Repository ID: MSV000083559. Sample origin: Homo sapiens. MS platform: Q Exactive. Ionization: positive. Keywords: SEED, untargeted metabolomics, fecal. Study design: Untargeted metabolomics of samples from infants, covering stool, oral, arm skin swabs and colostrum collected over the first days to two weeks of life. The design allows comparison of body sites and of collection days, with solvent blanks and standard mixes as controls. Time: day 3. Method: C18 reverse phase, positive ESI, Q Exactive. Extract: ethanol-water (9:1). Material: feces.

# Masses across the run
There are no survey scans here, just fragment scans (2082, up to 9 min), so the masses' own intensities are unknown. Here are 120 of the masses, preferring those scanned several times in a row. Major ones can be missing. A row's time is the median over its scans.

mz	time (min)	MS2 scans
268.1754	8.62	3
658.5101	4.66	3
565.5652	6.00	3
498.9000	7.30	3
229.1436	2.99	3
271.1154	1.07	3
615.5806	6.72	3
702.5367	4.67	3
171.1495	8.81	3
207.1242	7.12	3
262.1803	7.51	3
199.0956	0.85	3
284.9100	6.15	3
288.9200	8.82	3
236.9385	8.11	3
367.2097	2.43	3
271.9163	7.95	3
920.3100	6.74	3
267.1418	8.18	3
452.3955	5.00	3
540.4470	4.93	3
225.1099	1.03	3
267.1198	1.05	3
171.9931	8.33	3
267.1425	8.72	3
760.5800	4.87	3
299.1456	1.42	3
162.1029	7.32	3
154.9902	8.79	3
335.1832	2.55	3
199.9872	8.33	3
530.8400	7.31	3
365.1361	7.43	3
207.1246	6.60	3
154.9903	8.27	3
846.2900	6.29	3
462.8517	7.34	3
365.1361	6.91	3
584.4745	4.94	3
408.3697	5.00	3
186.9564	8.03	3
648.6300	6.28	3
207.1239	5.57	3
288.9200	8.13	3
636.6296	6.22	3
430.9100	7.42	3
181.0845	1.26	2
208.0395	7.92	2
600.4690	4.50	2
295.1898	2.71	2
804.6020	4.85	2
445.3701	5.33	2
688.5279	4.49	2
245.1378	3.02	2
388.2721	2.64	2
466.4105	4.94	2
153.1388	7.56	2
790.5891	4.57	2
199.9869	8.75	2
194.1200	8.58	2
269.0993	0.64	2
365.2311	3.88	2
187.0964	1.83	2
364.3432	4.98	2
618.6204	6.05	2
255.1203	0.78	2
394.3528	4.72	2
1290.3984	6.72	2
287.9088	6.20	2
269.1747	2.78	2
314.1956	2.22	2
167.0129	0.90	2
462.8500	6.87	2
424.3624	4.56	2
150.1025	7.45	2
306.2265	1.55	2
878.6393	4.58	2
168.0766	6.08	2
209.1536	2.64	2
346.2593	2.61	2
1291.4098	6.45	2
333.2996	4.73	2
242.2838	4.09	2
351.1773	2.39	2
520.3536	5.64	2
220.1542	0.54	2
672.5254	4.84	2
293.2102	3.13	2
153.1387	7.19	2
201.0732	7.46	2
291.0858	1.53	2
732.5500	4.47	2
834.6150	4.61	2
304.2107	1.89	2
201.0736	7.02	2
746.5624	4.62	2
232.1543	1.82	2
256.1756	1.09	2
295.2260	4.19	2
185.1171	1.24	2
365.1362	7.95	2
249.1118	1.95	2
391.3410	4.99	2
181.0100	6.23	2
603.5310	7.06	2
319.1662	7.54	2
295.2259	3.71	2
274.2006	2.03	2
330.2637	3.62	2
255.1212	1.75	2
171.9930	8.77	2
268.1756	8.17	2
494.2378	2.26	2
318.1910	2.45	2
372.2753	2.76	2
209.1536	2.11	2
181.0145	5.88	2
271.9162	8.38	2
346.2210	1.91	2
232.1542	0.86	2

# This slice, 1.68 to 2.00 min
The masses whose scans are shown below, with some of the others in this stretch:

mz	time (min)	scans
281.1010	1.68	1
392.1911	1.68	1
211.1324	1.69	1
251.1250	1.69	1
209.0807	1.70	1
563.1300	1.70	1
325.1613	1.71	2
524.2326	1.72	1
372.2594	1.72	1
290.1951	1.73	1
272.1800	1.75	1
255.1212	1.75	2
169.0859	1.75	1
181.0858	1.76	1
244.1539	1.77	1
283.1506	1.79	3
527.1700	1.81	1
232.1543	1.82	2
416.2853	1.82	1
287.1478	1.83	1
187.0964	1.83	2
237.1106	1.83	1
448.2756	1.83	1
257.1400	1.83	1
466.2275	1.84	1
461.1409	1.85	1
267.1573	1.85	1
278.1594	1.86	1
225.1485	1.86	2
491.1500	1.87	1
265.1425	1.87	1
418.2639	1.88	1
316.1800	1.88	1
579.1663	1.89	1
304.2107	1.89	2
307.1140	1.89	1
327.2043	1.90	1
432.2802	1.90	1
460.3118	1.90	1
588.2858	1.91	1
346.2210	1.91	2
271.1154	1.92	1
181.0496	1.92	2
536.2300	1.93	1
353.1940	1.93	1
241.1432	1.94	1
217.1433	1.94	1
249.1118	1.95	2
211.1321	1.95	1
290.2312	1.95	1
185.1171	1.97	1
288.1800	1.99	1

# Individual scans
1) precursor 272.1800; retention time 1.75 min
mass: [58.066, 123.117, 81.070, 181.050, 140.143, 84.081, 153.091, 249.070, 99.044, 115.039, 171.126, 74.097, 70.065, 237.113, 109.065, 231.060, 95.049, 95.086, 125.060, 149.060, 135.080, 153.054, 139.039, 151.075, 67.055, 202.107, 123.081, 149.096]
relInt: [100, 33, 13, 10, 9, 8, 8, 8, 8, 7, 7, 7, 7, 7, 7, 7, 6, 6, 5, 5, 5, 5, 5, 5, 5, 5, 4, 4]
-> Low-mass fragments fit 140.143 C9H18N+, 123.117 C9H15+, 95.086 C7H11+, 84.081 C5H10N+, 81.070 C6H9+, 74.097 C4H12N+, 70.065 C4H8N+, 58.066 C3H8N+. No formula scored well. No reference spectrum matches.

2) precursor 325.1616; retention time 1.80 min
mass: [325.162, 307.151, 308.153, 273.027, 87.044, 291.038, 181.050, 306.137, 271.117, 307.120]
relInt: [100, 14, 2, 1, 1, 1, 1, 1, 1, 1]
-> Likely formula C15H26O6 ([M+Na]+, ion C15H26NaO6+). (p = 0.84).
Assigned peaks:
- 87.044 C4H7O2+
- 307.151 C15H24NaO5+ loss of H2O
- 325.162 precursor

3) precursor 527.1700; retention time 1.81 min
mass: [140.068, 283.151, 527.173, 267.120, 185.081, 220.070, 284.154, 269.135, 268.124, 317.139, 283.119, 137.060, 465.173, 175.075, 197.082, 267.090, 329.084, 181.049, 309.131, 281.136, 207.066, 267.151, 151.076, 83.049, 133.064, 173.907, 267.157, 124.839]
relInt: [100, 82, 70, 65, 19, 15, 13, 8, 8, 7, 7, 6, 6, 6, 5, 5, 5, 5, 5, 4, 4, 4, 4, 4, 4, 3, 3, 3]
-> Ion formula probably C22H32NaO13+. (p = 0.67).
Assigned peaks:
- 137.060 C8H9O2+
- 175.075 C11H11O2+
- 181.049 C9H9O4+
- 185.081 C9H13O4+
- 197.082 C10H13O4+
- 207.066 C11H11O4+
- 220.070 C10H13NaO4+•
- 267.120 C12H20NaO5+
- 269.135 C12H22NaO5+
- 281.136 C13H22NaO5+
- 283.119 C14H19O6+
- 283.151 C13H24NaO5+
- 309.131 C14H22NaO6+
- 317.139 C18H21O5+
- 329.084 C12H18NaO9+
- 465.173 C21H30NaO10+ loss of CH2O3
- 527.173 precursor

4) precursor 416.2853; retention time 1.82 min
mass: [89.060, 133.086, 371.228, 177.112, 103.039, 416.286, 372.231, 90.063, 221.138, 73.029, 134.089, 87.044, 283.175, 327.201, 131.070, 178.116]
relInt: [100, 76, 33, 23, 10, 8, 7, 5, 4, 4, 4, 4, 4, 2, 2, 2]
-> Likely formula C18H38O9 ([M+NH4]+, ion C18H42NO9+). (p = 0.84).
Assigned peaks:
- 73.029 C3H5O2+
- 89.060 C4H9O2+
- 103.039 C4H7O3+
- 133.086 C6H13O3+
- 177.112 C8H17O4+
- 221.138 C10H21O5+
- 371.228 C16H35O9+ loss of C2H7N
- 416.286 precursor
Possible structures for C18H38O9 [M+NH4]+ (probability):
- 3,6,9,12,15,18,21,24-octaoxahexacosan-1-ol, CCOCCOCCOCCOCCOCCOCCOCCOCCO (0.41)
- something else (0.59)

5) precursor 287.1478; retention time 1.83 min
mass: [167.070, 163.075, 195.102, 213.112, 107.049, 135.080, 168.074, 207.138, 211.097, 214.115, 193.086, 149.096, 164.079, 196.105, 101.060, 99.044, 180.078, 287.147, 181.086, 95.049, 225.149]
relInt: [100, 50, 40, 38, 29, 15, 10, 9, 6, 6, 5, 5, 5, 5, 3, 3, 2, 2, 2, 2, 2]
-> Likely formula C14H22O6 ([M+H]+, ion C14H23O6+). (p = 0.87).
Assigned peaks:
- 107.049 C7H7O+
- 135.080 C9H11O+
- 149.096 C10H13O+
- 167.070 C9H11O3+
- 193.086 C11H13O3+
- 195.102 C11H15O3+ loss of C3H8O3
- 207.138 C13H19O2+ loss of CH4O4
- 211.097 C11H15O4+ loss of C3H8O2
- 213.112 C11H17O4+ loss of C3H6O2
- 287.147 precursor
Possible structures for C14H22O6 [M+H]+ (probability):
- COc1cc(CCCO)cc(OC)c1OC(CO)CO (0.14)
- something else (0.86)

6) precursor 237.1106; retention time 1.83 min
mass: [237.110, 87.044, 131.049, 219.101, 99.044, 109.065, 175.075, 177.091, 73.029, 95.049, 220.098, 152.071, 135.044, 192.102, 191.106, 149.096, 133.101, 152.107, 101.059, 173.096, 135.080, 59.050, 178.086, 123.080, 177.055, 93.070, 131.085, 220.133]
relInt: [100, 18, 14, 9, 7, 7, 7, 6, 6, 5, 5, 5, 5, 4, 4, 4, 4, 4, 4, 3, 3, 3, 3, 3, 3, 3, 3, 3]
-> Neutral losses: H2O to 219.101, CH2O2 to 191.106. Ranked ion formulas (unconfirmed): C13H17O4+, score 0.70. The first would be C13H16O4 as [M+H]+. Under C13H17O4+: peaks explained: 219.101 C13H15O3+, 191.106 C12H15O2+, 177.091 C11H13O2+, 177.055 C10H9O3+, 175.075 C11H11O2+, 173.096 C12H13O+, 149.096 C10H13O+, 135.080 C9H11O+, 135.044 C8H7O2+, 133.101 C10H13+, 131.085 C10H11+, 131.049 C9H7O+, 123.080 C8H11O+, 109.065 C7H9O+, 101.059 C5H9O2+, 99.044 C5H7O2+, 95.049 C6H7O+, 93.070 C7H9+, 87.044 C4H7O2+, 73.029 C3H5O2+, 59.050 C3H7O+. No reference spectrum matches.

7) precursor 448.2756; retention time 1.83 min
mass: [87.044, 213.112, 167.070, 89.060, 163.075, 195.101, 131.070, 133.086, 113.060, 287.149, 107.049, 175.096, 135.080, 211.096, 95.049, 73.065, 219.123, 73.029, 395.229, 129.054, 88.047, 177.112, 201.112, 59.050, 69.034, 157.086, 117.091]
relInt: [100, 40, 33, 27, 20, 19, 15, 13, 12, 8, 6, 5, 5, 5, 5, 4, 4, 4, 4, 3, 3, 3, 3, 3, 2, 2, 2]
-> Ion formula probably C18H42NO11+. (p = 0.62).
Assigned peaks:
- 73.029 C3H5O2+
- 73.065 C4H9O+
- 87.044 C4H7O2+
- 89.060 C4H9O2+
- 95.049 C6H7O+
- 107.049 C7H7O+
- 113.060 C6H9O2+
- 131.070 C6H11O3+
- 133.086 C6H13O3+
- 135.080 C9H11O+
- 163.075 C10H11O2+
- 167.070 C9H11O3+
- 175.096 C8H15O4+
- 195.101 C11H15O3+
- 211.096 C11H15O4+
- 213.112 C11H17O4+
- 219.123 C10H19O5+

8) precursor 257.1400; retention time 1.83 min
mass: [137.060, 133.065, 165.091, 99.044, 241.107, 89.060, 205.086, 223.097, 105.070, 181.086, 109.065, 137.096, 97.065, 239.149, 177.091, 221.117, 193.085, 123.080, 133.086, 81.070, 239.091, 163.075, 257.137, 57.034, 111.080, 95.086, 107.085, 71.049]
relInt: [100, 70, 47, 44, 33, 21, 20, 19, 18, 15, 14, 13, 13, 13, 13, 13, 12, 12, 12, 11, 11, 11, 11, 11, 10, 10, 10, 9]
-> Ion formula probably C13H21O5+. This scan alone may not settle the call. (p = 0.74).
Assigned peaks:
- 57.034 C3H5O+
- 71.049 C4H7O+
- 81.070 C6H9+
- 89.060 C4H9O2+
- 95.086 C7H11+
- 97.065 C6H9O+
- 99.044 C5H7O2+
- 105.070 C8H9+
- 107.085 C8H11+
- 109.065 C7H9O+
- 111.080 C7H11O+
- 123.080 C8H11O+
- 133.065 C9H9O+
- 133.086 C6H13O3+
- 137.060 C8H9O2+
- 137.096 C9H13O+
- 163.075 C10H11O2+
- 165.091 C10H13O2+ loss of C3H8O3
- 177.091 C11H13O2+
- 181.086 C10H13O3+ loss of C3H8O2
- 193.085 C11H13O3+
- 205.086 C12H13O3+
- 221.117 C13H17O3+ loss of 2 H2O
- 223.097 C12H15O4+
- 241.107 C12H17O5+ loss of CH4
- 257.137 precursor

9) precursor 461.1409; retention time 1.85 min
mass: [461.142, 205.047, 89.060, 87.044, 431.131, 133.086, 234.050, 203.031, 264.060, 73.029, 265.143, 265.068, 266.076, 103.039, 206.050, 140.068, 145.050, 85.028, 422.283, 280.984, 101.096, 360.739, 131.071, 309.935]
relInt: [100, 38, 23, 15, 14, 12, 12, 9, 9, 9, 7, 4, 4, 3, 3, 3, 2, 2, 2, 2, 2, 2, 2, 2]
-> Ion formula probably C21H26NaO10+. Another ion of the same compound would help confirm this. (p = 0.55).
Assigned peaks:
- 73.029 C3H5O2+
- 85.028 C4H5O2+
- 87.044 C4H7O2+
- 89.060 C4H9O2+
- 101.096 C6H13O+
- 103.039 C4H7O3+
- 131.071 C6H11O3+
- 133.086 C6H13O3+
- 145.050 C6H9O4+
- 203.031 C9H8NaO4+
- 205.047 C9H10NaO4+
- 234.050 C10H11NaO5+•
- 264.060 C11H13NaO6+•
- 265.068 C11H14NaO6+
- 265.143 C15H21O4+
- 266.076 C11H15NaO6+•
- 431.131 C20H24NaO9+ loss of CH2O
- 461.142 precursor

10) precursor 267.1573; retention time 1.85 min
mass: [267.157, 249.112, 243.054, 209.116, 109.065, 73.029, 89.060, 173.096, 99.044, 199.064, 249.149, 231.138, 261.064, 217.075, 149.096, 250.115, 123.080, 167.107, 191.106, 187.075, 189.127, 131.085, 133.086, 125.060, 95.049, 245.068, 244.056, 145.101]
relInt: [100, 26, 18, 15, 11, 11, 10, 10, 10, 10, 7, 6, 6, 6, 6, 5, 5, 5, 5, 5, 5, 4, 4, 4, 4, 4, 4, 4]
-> Low-mass fragments fit 145.101 C11H13+, 131.085 C10H11+, 89.060 C4H9O2+, 73.029 C3H5O2+. Commonly read as 89.060 (polyethylene glycol unit), though other structures fit. No formula scored well. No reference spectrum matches.

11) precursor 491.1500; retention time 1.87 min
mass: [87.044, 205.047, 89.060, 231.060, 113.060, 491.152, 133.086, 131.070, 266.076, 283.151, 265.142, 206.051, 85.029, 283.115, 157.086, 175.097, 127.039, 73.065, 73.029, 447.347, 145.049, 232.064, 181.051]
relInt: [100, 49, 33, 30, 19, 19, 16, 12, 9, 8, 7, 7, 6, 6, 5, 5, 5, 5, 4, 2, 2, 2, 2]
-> Low-mass fragments fit 89.060 C4H9O2+, 87.044 C4H7O2+, 85.029 C4H5O2+. Commonly read as 89.060 (polyethylene glycol unit), though other structures fit. No formula scored well. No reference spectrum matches.

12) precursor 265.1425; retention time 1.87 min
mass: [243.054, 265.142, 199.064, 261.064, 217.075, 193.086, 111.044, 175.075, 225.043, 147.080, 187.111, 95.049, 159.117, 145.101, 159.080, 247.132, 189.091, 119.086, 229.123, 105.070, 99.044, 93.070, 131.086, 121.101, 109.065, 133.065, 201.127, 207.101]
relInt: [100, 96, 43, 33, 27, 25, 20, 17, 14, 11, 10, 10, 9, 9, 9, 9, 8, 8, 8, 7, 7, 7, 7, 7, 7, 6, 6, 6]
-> Composition C15H21O4+; not identified further. This scan alone may not settle the call.

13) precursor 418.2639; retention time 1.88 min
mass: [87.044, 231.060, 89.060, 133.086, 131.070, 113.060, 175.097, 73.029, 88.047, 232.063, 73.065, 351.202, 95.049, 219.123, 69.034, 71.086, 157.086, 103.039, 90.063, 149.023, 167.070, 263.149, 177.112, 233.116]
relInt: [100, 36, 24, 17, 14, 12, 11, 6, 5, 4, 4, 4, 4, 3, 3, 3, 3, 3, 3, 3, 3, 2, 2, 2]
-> Likely formula C17H36O10 ([M+NH4]+, ion C17H40NO10+). (p = 0.75).
Assigned peaks:
- 73.029 C3H5O2+
- 73.065 C4H9O+
- 87.044 C4H7O2+
- 89.060 C4H9O2+
- 113.060 C6H9O2+
- 131.070 C6H11O3+
- 133.086 C6H13O3+
- 175.097 C8H15O4+
- 351.202 C16H31O8+
Possible structures for C17H36O10 [M+NH4]+ (probability):
- COC(O)COCCOCCOCCOCCOCCOCCOCCO (0.17)
- something else (0.83)

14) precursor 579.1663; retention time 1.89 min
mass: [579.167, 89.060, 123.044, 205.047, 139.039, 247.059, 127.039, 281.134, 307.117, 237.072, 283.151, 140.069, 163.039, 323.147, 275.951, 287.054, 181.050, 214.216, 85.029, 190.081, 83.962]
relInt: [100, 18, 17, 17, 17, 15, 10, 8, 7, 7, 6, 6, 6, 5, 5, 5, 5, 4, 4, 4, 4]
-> Likely formula C25H32O14 ([M+Na]+, ion C25H32NaO14+). (p = 0.92). Class: Tannins. This scan alone may not settle the call.
Assigned peaks:
- 85.029 C4H5O2+
- 89.060 C4H9O2+
- 123.044 C7H7O2+
- 127.039 C6H7O3+
- 139.039 C7H7O3+
- 163.039 C9H7O3+
- 181.050 C9H9O4+
- 205.047 C9H10NaO4+
- 237.072 C10H14NaO5+
- 283.151 C13H24NaO5+
- 579.167 precursor
Possible structures for C25H32O14 [M+Na]+ (probability):
- COc1cc(C(O)C(O)CO)ccc1OC1OC(COC(=O)c2cc(OC)c(O)c(OC)c2)C(O)C(O)C1O (in silico) (0.18)
- something else (0.82)

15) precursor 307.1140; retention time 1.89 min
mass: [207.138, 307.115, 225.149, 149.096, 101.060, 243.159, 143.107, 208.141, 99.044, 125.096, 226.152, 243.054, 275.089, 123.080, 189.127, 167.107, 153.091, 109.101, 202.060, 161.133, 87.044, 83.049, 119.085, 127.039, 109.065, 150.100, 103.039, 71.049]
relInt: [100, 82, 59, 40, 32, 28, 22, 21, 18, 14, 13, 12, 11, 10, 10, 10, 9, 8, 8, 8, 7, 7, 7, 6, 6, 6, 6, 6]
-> Neutral losses: CH4O to 275.089. Low-mass fragments fit 119.085 C9H11+, 109.101 C8H13+, 103.039 C4H7O3+, 87.044 C4H7O2+. No formula scored well. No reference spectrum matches.

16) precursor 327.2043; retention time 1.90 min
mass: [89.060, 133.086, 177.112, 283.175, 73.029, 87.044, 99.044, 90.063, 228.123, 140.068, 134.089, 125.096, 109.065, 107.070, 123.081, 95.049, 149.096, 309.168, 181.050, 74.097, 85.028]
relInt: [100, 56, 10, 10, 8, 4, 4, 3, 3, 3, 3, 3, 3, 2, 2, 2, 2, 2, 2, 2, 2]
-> Low-mass fragments fit 89.060 C4H9O2+, 73.029 C3H5O2+. Commonly read as 89.060 (polyethylene glycol unit), though other structures fit. No formula scored well. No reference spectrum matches.

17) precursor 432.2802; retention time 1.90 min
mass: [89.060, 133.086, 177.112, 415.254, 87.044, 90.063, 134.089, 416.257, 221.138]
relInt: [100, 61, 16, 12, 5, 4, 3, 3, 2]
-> [M+NH4]+ of C18H38O10, probably Nonaethylene glycol, OCCOCCOCCOCCOCCOCCOCCOCCOCCO. (p = 0.88).
Assigned peaks:
- 87.044 C4H7O2+
- 89.060 C4H9O2+
- 133.086 C6H13O3+
- 177.112 C8H17O4+
- 415.254 C18H39O10+ loss of NH3
Possible structures for C18H38O10 [M+NH4]+ (probability):
- Nonaethylene glycol, OCCOCCOCCOCCOCCOCCOCCOCCOCCO (0.88)
- something else (0.12)

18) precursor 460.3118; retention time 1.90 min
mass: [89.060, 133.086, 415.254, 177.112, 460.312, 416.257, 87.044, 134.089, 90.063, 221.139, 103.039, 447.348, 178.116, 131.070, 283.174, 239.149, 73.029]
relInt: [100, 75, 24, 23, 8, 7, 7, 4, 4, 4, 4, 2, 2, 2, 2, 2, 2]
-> Tentatively PEG-10EO, CCOCCOCCOCCOCCOCCOCCOCCOCCOCCO (C20H42O10, [M+NH4]+). (p = 0.55). Class: Organooxygen compounds.
Assigned peaks:
- 87.044 C4H7O2+
- 89.060 C4H9O2+
- 133.086 C6H13O3+
- 177.112 C8H17O4+
- 221.139 C10H21O5+
- 415.254 C18H39O10+ loss of C2H7N
- 460.312 precursor
Possible structures for C20H42O10 [M+NH4]+ (probability):
- PEG-10EO, CCOCCOCCOCCOCCOCCOCCOCCOCCOCCO (0.55)
- something else (0.45)

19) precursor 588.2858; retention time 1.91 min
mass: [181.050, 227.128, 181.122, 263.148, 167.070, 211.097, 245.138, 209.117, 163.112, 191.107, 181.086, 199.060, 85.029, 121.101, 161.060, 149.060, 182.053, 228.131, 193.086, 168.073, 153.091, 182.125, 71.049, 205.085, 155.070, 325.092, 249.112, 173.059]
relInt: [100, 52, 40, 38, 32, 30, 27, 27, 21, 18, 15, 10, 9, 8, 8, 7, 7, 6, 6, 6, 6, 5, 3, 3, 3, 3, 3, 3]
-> Composition C24H46NO15+; not identified further. This scan alone may not settle the call. (p = 0.91).
Assigned peaks:
- 85.029 C4H5O2+
- 121.101 C9H13+
- 149.060 C9H9O2+
- 153.091 C9H13O2+
- 161.060 C10H9O2+
- 163.112 C11H15O+
- 167.070 C9H11O3+
- 181.050 C9H9O4+
- 181.086 C10H13O3+
- 181.122 C11H17O2+
- 191.107 C12H15O2+
- 193.086 C11H13O3+
- 199.060 C9H11O5+
- 209.117 C12H17O3+
- 211.097 C11H15O4+
- 227.128 C12H19O4+
- 245.138 C12H21O5+
- 263.148 C12H23O6+

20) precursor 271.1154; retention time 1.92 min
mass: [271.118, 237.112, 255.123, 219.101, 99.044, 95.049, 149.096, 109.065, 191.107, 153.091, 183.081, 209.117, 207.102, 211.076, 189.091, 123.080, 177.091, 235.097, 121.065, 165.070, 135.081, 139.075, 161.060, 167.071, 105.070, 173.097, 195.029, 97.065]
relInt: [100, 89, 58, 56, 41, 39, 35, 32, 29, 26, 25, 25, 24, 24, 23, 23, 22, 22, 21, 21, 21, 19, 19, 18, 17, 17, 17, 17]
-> Ion formula probably C13H19O6+. This scan alone may not settle the call. (p = 0.59).
Assigned peaks:
- 95.049 C6H7O+
- 97.065 C6H9O+
- 99.044 C5H7O2+
- 105.070 C8H9+
- 109.065 C7H9O+
- 121.065 C8H9O+
- 123.080 C8H11O+
- 135.081 C9H11O+
- 139.075 C8H11O2+
- 149.096 C10H13O+
- 153.091 C9H13O2+
- 161.060 C10H9O2+
- 167.071 C9H11O3+
- 173.097 C12H13O+
- 177.091 C11H13O2+ loss of C2H6O4
- 189.091 C12H13O2+
- 191.107 C12H15O2+ loss of CH4O4
- 207.102 C12H15O3+ loss of CH2O2 + H2O
- 209.117 C12H17O3+ loss of CH2O3
- 235.097 C13H15O4+ loss of 2 H2O
- 271.118 precursor

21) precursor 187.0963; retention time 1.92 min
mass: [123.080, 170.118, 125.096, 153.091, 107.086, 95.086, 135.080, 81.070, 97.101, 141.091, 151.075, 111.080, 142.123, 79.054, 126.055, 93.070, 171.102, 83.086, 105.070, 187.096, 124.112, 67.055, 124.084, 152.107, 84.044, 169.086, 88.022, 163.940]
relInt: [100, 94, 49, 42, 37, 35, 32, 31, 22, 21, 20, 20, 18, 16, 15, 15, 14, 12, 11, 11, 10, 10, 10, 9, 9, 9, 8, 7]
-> Likely formula C9H14O4 ([M+H]+, ion C9H15O4+). (p = 0.80).
Assigned peaks:
- 67.055 C5H7+
- 79.054 C6H7+
- 81.070 C6H9+
- 83.086 C6H11+
- 93.070 C7H9+ loss of C2H6O4
- 95.086 C7H11+ loss of C2H4O4
- 97.101 C7H13+ loss of C2H2O4
- 105.070 C8H9+
- 107.086 C8H11+ loss of CH4O4
- 111.080 C7H11O+ loss of C2H4O3
- 123.080 C8H11O+ loss of CH2O2 + H2O
- 125.096 C8H13O+ loss of CH2O3
- 141.091 C8H13O2+ loss of CH2O2
- 151.075 C9H11O2+ loss of 2 H2O
- 169.086 C9H13O3+ loss of H2O
- 187.096 precursor

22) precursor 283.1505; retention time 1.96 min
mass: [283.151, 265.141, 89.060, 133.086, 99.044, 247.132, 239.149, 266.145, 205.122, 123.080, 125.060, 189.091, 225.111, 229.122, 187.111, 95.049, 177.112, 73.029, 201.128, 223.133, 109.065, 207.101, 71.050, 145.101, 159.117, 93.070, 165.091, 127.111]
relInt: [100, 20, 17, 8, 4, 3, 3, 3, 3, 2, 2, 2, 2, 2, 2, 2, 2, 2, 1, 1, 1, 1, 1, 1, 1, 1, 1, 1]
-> Likely formula C13H24O5 ([M+Na]+, ion C13H24NaO5+). This scan alone may not settle the call. (p = 0.73).
Assigned peaks:
- 71.050 C4H7O+
- 73.029 C3H5O2+
- 89.060 C4H9O2+
- 93.070 C7H9+
- 95.049 C6H7O+
- 99.044 C5H7O2+
- 109.065 C7H9O+
- 123.080 C8H11O+
- 125.060 C7H9O2+
- 127.111 C8H15O+
- 133.086 C6H13O3+
- 145.101 C11H13+
- 159.117 C12H15+
- 165.091 C10H13O2+
- 177.112 C8H17O4+
- 187.111 C13H15O+
- 205.122 C13H17O2+
- 223.133 C13H19O3+
- 265.141 C13H22NaO4+ loss of H2O
- 283.151 precursor

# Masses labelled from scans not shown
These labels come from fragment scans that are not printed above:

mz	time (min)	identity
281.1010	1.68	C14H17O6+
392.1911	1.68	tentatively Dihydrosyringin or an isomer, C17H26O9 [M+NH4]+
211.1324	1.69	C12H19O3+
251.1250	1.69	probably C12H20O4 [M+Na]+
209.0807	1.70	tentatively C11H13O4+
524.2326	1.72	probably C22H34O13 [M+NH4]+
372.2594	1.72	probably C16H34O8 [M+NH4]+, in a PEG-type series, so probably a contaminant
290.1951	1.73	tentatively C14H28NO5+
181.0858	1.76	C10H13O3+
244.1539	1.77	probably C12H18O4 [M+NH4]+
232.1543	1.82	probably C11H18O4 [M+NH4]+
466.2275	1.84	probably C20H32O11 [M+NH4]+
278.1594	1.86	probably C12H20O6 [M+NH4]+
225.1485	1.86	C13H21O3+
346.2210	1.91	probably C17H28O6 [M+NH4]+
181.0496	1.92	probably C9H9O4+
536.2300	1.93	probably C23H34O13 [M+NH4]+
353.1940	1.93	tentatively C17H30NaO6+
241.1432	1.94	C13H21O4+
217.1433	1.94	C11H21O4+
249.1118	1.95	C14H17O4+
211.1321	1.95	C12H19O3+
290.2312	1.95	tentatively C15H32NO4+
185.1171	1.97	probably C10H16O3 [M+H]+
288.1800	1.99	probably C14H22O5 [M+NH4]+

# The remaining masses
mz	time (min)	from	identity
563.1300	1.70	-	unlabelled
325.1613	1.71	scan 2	probably C15H26O6 [M+Na]+
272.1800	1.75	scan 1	unlabelled
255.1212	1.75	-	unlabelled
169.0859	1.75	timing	probably [M+H-H2O]+ of the molecule that gives 187.0964 (C9H14O4)
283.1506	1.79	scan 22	probably C13H24O5 [M+Na]+
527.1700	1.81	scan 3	tentatively C22H32NaO13+
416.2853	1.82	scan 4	probably C18H38O9 [M+NH4]+, in a PEG-type series, so probably a contaminant
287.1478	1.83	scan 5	probably C14H22O6 [M+H]+
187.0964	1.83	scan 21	probably C9H14O4 [M+H]+
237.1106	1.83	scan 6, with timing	probably [M+Na]+ of the molecule that gives 232.1543 (C11H18O4)
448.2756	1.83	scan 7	tentatively C18H42NO11+
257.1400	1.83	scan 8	tentatively C13H21O5+
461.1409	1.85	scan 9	tentatively C21H26NaO10+
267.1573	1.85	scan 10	unlabelled
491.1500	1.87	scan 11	unlabelled
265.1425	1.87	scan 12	probably C15H21O4+
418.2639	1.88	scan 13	probably C17H36O10 [M+NH4]+
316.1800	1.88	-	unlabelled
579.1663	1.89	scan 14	probably C25H32O14 [M+Na]+
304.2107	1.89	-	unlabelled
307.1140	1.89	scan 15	unlabelled
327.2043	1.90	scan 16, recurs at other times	unlabelled (perhaps background, or a peak's tail)
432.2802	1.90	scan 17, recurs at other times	likely Nonaethylene glycol, C18H38O10 [M+NH4]+, usually a lab contaminant (perhaps background, or a peak's tail)
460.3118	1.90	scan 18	tentatively PEG-10EO, C20H42O10 [M+NH4]+, usually a lab contaminant
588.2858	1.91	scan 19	probably C24H46NO15+
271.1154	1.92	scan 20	tentatively C13H19O6+

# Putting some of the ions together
- At 1.82 min, 2 masses probably come from one molecule, C11H18O4: 232.1543 [M+NH4]+ and 237.1106 [M+Na]+.
- At 1.83 min, 2 masses probably come from one molecule, C9H14O4: 187.0964 [M+H]+ and 169.0859 [M+H-H2O]+.